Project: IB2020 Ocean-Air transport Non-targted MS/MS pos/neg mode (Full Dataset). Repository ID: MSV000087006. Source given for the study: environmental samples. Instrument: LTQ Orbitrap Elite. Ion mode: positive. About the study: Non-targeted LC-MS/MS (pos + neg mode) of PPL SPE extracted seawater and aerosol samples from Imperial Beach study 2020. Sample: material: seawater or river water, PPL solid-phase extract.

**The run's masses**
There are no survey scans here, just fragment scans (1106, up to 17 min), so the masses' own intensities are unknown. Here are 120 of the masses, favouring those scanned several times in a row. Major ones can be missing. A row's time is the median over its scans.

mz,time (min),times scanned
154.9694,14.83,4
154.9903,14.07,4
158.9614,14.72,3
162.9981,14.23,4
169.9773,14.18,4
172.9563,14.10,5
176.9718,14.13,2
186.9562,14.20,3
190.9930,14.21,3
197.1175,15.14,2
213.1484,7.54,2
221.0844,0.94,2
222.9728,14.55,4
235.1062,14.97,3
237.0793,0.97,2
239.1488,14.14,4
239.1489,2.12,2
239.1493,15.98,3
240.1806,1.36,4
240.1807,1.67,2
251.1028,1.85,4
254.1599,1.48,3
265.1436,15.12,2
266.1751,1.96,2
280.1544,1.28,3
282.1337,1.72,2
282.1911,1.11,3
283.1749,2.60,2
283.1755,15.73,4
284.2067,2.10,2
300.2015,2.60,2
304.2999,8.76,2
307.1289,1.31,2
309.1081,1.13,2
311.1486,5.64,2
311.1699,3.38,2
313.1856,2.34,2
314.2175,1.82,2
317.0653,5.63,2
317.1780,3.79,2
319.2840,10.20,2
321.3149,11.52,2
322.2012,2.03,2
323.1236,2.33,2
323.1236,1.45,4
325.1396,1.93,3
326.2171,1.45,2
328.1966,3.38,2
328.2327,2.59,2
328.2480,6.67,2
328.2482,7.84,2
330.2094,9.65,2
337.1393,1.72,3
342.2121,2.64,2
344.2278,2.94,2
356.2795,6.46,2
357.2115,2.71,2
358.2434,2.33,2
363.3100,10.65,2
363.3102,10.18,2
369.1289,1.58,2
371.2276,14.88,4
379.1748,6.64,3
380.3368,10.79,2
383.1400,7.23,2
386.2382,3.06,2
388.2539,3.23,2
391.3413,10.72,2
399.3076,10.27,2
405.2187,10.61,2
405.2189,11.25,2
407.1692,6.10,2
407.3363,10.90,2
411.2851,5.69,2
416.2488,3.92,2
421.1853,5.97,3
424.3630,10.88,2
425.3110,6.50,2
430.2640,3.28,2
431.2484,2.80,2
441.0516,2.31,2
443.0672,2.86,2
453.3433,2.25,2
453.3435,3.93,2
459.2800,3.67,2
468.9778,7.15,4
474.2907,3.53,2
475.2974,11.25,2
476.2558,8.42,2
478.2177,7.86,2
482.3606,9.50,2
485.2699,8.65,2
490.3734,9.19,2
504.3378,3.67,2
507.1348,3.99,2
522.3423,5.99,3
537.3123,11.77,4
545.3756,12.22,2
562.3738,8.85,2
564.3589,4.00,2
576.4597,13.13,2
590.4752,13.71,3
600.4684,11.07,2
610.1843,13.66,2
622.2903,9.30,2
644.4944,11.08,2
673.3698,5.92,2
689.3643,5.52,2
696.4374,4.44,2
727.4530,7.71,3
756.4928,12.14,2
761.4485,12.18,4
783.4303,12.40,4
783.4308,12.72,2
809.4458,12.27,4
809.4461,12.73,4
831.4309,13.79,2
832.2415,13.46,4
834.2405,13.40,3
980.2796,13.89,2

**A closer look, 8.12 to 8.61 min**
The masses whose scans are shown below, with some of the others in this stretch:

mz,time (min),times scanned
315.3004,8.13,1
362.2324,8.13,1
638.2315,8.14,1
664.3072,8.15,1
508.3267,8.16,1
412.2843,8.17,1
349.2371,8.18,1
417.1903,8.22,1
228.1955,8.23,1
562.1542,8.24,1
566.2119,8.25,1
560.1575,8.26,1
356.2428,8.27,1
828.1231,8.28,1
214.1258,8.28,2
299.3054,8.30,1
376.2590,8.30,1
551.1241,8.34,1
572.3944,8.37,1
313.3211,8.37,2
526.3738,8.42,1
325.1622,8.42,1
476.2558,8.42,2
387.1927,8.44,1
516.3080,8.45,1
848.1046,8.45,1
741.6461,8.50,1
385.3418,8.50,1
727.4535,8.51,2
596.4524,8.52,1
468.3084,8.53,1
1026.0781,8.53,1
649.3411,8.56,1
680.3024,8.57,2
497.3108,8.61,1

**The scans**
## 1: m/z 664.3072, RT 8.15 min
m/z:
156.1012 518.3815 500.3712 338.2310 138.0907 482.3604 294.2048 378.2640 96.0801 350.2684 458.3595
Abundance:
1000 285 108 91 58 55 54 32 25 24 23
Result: Fragments with one fitting formula: 156.1012 C8H14NO2+, 138.0907 C8H12NO+. No confident formula. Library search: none.

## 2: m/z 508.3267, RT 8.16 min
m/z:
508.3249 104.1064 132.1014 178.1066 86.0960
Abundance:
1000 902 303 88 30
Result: Ion formula C28H46NO7+; adduct and structure open.
Peaks:
104.1064: C5H14NO+
132.1014: C6H14NO2+
178.1066: C7H16NO4+
508.3249: C28H46NO7+ precursor

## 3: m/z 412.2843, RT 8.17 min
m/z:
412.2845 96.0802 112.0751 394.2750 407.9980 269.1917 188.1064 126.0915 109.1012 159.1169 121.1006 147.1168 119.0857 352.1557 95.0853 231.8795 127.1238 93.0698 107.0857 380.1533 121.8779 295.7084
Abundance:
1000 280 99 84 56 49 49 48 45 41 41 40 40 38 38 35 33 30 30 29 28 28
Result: Ion formula C26H38NO3+; adduct and structure open.
Peaks:
93.0698: C7H9+
95.0853: C7H11+
96.0802: C6H10N+
107.0857: C8H11+
109.1012: C8H13+
112.0751: C6H10NO+
119.0857: C9H11+
121.1006: C9H13+
126.0915: C7H12NO+
147.1168: C11H15+
159.1169: C12H15+
188.1064: C12H14NO+
412.2845: C26H38NO3+ precursor
Possible structures for C26H37NO3 [M+H]+ (probability):
Dysolenticin J, CC1(C)C(O)CCC2(C)C3CCC4(C)C(C5=CC(=O)NC5=O)CCC4(C)C3=CCC12 (0.19)
something else (0.81)

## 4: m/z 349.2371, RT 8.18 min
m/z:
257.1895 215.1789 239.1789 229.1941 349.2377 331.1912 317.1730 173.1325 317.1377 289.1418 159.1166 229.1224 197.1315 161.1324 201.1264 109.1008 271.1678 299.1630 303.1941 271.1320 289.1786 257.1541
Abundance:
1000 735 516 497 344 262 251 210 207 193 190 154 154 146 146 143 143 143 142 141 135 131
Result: Ion formula C21H33O4+; adduct and structure open.
Peaks:
109.1008: C8H13+
159.1166: C12H15+ (C9H18O4 lost)
161.1324: C12H17+ (C9H16O4 lost)
173.1325: C13H17+ (C8H16O4 lost)
201.1264: C14H17O+ (C7H16O3 lost)
215.1789: C16H23+ (C5H10O4 lost)
229.1941: C17H25+ (C4H8O4 lost)
239.1789: C18H23+
257.1895: C18H25O+ (C3H8O3 lost)
271.1678: C18H23O2+
289.1786: C18H25O3+ (C3H8O lost)
303.1941: C19H27O3+ (C2H6O lost)
349.2377: C21H33O4+ precursor

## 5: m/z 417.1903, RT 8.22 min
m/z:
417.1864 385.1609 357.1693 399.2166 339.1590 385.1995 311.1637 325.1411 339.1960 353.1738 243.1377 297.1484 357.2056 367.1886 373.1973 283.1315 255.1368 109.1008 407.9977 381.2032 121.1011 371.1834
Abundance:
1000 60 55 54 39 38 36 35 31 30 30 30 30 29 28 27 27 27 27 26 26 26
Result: Ion formula C23H29O7+; adduct and structure open.

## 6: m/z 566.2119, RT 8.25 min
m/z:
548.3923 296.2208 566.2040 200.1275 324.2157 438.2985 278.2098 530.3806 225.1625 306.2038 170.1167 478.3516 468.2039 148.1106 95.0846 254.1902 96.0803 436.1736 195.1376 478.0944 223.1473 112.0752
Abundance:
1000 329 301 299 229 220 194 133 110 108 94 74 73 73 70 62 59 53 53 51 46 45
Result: Fragments with one fitting formula: 170.1167 C9H16NO2+, 96.0803 C6H10N+, 95.0846 C7H11+. No confident formula. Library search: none.

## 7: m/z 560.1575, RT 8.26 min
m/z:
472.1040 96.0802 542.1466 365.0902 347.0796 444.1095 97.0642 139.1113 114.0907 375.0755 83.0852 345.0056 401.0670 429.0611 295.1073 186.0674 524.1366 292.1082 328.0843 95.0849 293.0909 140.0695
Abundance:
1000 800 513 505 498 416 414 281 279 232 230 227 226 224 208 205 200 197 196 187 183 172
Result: Fragments with one fitting formula: 139.1113 C9H15O+, 114.0907 C6H12NO+, 97.0642 C6H9O+, 96.0802 C6H10N+, 95.0849 C7H11+, 83.0852 C6H11+. Tentative formulas, best first: C27H30NO10S+ 0.41; C18H35KNO16+ 0.21. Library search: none.

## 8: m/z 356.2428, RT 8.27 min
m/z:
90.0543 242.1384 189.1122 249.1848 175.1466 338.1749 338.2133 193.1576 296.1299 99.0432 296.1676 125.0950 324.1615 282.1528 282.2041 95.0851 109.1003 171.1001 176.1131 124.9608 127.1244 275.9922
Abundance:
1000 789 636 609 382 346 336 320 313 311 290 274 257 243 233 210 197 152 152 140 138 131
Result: Tentative composition C19H34NO5+. This scan alone may not settle the call.
Peaks:
90.0543: C3H8NO2+
95.0851: C7H11+
99.0432: C5H7O2+
109.1003: C8H13+
125.0950: C8H13O+
171.1001: C9H15O3+ (C10H19NO2 lost)
175.1466: C13H19+ (C6H15NO5 lost)
189.1122: C9H17O4+ (C10H17NO lost)
193.1576: C13H21O+ (C6H13NO4 lost)
242.1384: C12H20NO4+ (C7H14O lost)
282.2041: C16H28NO3+ (C3H6O2 lost)

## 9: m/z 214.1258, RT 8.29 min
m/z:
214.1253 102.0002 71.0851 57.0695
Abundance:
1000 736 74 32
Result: Best structure, with high confidence: Octhilinone, CCCCCCCCn1sccc1=O (C11H19NOS, [M+H]+).
Peaks:
57.0695: C4H9+ (piece *CCCC)
71.0851: C5H11+ (piece *CCCCC)
102.0002: C3H4NOS+ (C8H16 lost)
214.1253: C11H20NOS+ precursor
Possible structures for C11H19NOS [M+H]+ (probability):
Octhilinone, CCCCCCCCn1sccc1=O (0.97)
something else (0.03)

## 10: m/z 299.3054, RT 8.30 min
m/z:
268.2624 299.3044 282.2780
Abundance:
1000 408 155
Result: [M+H]+ of C18H38N2O; a weak lead is N-[3-(methylamino)propyl]tetradecanamide, CCCCCCCCCCCCCC(=O)NCCCNC or something close to it.
Peaks:
268.2624: C17H34NO+ (CH5N lost)
282.2780: C18H36NO+ (NH3 lost)
299.3044: C18H39N2O+ precursor

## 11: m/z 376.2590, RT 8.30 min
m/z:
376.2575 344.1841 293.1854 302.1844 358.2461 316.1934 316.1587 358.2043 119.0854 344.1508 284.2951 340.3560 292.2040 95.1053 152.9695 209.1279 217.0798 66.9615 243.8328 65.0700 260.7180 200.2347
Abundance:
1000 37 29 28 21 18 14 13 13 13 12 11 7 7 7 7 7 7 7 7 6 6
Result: Tentative composition C21H34N3O3+. Another ion of the same compound would help confirm this.

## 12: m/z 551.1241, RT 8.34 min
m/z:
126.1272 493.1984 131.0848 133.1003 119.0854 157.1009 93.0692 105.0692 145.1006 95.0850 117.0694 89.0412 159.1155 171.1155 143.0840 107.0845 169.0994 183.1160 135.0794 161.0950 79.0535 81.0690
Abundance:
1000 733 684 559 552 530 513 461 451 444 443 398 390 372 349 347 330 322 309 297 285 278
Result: Fragments with one fitting formula: 161.0950 C11H13O+, 157.1009 C12H13+, 145.1006 C11H13+, 135.0794 C9H11O+, 133.1003 C10H13+, 131.0848 C10H11+, 126.1272 C8H16N+, 119.0854 C9H11+, 117.0694 C9H9+, 105.0692 C8H9+, 95.0850 C7H11+, 93.0692 C7H9+, 79.0535 C6H7+. No confident formula. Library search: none.

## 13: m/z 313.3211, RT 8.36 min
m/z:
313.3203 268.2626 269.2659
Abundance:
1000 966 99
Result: Likely formula C19H40N2O ([M+H]+, ion C19H41N2O+).
Peaks:
268.2626: C17H34NO+ (C2H7N lost)
313.3203: C19H41N2O+ precursor
Possible structures for C19H40N2O [M+H]+ (probability):
N-[3-(dimethylamino)propyl]tetradecanamide, CCCCCCCCCCCCCC(=O)NCCCN(C)C (0.37)
N-[2-(dimethylamino)ethyl]pentadecanamide, CCCCCCCCCCCCCCC(=O)NCCN(C)C (0.07)
N-[2-(dimethylamino)ethyl]-N-methyltetradecanamide, CCCCCCCCCCCCCC(=O)N(C)CCN(C)C (0.03)
something else (0.53)

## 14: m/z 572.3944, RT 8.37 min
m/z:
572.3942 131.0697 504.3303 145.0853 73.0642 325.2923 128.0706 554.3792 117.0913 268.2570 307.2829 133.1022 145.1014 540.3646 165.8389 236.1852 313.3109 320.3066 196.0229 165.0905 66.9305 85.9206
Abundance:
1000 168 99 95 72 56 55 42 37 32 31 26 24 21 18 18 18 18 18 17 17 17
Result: Tentative composition C34H54NO6+.
Peaks:
73.0642: C4H9O+
117.0913: C6H13O2+
128.0706: C6H10NO2+
131.0697: C6H11O3+
145.0853: C7H13O3+
145.1014: C11H13+
165.0905: C10H13O2+
196.0229: C8H6NO5+
236.1852: C11H26NO4+
504.3303: C29H46NO6+ (C5H8 lost)
540.3646: C33H50NO5+ (CH4O lost)
572.3942: C34H54NO6+ precursor

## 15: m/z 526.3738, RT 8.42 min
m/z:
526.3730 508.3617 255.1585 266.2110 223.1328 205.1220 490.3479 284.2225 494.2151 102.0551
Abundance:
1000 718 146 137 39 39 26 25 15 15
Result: Tentative composition C29H52NO7+. This scan alone may not settle the call.
Peaks:
205.1220: C13H17O2+
223.1328: C13H19O3+
255.1585: C14H23O4+
266.2110: C16H28NO2+
508.3617: C29H50NO6+ (H2O lost)
526.3730: C29H52NO7+ precursor

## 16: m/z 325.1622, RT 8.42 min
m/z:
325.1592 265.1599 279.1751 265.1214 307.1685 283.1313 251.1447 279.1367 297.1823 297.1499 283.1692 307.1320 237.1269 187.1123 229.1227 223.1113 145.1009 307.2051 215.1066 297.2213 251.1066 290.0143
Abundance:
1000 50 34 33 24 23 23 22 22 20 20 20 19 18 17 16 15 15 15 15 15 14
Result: Tentative composition C15H26NaO6+. This scan alone may not settle the call.

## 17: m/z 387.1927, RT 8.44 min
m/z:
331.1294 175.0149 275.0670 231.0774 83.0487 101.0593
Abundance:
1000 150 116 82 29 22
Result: Tentative composition C21H32KO4+. Another ion of the same compound would help confirm this.
Peaks:
175.0149: C8H8KO2+
231.0774: C12H16KO2+ (C9H16O2 lost)
275.0670: C13H16KO4+ (C8H16 lost)
331.1294: C17H24KO4+ (C4H8 lost)

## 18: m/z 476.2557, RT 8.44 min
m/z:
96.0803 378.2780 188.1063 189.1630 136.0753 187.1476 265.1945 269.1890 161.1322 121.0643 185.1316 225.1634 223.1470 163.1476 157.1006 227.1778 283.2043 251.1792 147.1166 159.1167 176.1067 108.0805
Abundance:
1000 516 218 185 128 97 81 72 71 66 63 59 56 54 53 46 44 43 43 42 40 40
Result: Precursor loses H3PO4 to 378.2780. Fragments with one fitting formula: 163.1476 C12H19+, 161.1322 C12H17+, 157.1006 C12H13+, 136.0753 C8H10NO+, 121.0643 C8H9O+, 96.0803 C6H10N+. Tentative formulas, best first: C26H39NO5P+ 0.30. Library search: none.

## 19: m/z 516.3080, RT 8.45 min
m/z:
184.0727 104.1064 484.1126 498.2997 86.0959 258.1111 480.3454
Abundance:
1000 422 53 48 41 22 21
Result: lysophosphatidylcholine; LPC 18:4; C26H46NO7P; [M+H]+. The chain is known only by its carbons and double bonds.
Peaks:
86.0959: C5H12N+
104.1064: C5H14NO+
184.0727: C5H15NO4P+

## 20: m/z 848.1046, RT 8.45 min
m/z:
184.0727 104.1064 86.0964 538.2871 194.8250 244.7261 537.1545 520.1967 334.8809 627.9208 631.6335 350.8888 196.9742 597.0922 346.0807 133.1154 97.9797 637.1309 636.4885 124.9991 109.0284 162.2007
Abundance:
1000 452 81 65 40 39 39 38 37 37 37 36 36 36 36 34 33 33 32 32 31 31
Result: Fragments with one fitting formula: 104.1064 C5H14NO+, 86.0964 C5H12N+. Often a marker: 104.1064 (choline); isomers are possible. No confident formula. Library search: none.

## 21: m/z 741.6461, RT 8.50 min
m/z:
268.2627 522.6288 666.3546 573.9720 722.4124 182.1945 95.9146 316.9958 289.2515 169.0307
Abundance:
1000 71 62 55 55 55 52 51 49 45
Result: [2M+H]+ of C21H42N2O3; a weak lead is Myristamidopropyl betaine, CCCCCCCCCCCCCC(=O)NCCC[N+](C)(C)CC(=O)[O-] or something close to it. Another ion of the same compound would help confirm this.
Peaks:
268.2627: C17H34NO+
289.2515: C20H33O+

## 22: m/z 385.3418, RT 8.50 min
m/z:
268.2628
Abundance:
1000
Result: Ion formula C22H45N2O3+; adduct and structure open. This scan alone may not settle the call.
Peaks:
268.2628: C17H34NO+ (C5H11NO2 lost)

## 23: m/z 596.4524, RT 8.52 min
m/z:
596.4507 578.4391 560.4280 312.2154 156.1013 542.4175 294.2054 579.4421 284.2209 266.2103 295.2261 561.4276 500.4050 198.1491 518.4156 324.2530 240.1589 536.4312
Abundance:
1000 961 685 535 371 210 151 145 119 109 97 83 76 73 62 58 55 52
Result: Ion formula C34H62NO7+; adduct and structure open.
Peaks:
156.1013: C8H14NO2+
240.1589: C13H22NO3+
266.2103: C16H28NO2+
284.2209: C16H30NO3+
294.2054: C17H28NO3+
295.2261: C18H31O3+
312.2154: C17H30NO4+
542.4175: C34H56NO4+ (3 H2O lost)
560.4280: C34H58NO5+ (2 H2O lost)
578.4391: C34H60NO6+ (H2O lost)
596.4507: C34H62NO7+ precursor

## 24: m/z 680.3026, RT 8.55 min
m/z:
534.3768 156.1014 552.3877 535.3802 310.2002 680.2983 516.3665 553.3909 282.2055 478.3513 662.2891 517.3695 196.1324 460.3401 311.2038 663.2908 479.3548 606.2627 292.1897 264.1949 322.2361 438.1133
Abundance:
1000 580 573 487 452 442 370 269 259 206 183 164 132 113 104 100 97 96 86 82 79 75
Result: C30H48BrFN9O3+ fits the precursor's mass; [M+H]+ of C30H47BrFN9O3. Structure not assigned.
Peaks:
156.1014: C8H14NO2+
196.1324: C11H18NO2+
282.2055: C16H28NO3+
292.1897: C17H26NO3+
310.2002: C18H24N5+
322.2361: C19H32NO3+
438.1133: C16H22BrFN9+
516.3665: C27H45FN8O+•
552.3877: C30H48N8O2+•
606.2627: C30H41BrN9+
662.2891: C30H46BrFN9O2+ (H2O lost)
680.2983: C30H48BrFN9O3+ precursor

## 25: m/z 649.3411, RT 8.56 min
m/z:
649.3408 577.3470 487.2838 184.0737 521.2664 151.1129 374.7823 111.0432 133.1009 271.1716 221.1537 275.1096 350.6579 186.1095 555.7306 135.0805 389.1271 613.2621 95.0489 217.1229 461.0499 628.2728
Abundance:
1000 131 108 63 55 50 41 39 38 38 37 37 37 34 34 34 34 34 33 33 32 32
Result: Fragments with one fitting formula: 133.1009 C10H13+, 111.0432 C6H7O2+, 95.0489 C6H7O+. No confident formula. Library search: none.

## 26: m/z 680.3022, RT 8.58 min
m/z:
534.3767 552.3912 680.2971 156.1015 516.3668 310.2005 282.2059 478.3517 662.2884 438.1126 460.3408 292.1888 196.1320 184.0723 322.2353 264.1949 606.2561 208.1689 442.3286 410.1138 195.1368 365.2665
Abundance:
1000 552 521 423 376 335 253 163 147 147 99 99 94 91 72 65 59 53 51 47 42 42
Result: Precursor loses H2O to 662.2884. Fragments with one fitting formula: 156.1015 C8H14NO2+. No confident formula. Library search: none.

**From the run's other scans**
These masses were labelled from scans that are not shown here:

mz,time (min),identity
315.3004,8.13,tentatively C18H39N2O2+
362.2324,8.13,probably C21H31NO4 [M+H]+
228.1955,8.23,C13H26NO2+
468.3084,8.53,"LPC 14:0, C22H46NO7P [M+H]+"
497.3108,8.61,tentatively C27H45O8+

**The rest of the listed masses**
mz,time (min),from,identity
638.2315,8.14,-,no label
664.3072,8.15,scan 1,no label
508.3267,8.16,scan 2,C28H46NO7+
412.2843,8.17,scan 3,C26H38NO3+
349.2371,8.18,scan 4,C21H33O4+
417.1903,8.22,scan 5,probably C23H29O7+
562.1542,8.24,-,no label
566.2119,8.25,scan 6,no label
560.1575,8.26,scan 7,no label
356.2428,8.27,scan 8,tentatively C19H34NO5+
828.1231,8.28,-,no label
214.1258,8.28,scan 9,"Octhilinone, C11H19NOS [M+H]+, usually a lab contaminant"
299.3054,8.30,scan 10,"tentatively N-[3-(methylamino)propyl]tetradecanamide or an isomer, C18H38N2O [M+H]+, usually a lab contaminant"
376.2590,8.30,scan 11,tentatively C21H34N3O3+
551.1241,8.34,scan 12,no label
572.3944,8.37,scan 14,tentatively C34H54NO6+
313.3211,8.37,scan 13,probably C19H40N2O [M+H]+
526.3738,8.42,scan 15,tentatively C29H52NO7+
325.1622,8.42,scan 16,tentatively C15H26NaO6+
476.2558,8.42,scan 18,no label
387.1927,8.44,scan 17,tentatively C21H32KO4+
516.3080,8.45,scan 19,"LPC 18:4, C26H46NO7P [M+H]+"
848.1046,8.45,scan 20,no label
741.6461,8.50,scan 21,"tentatively Myristamidopropyl betaine or an isomer, C21H42N2O3 [2M+H]+, usually a lab contaminant"
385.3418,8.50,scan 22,probably C22H45N2O3+
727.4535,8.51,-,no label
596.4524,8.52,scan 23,C34H62NO7+
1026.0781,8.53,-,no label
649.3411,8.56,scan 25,no label
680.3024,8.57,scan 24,probably C30H47BrFN9O3 [M+H]+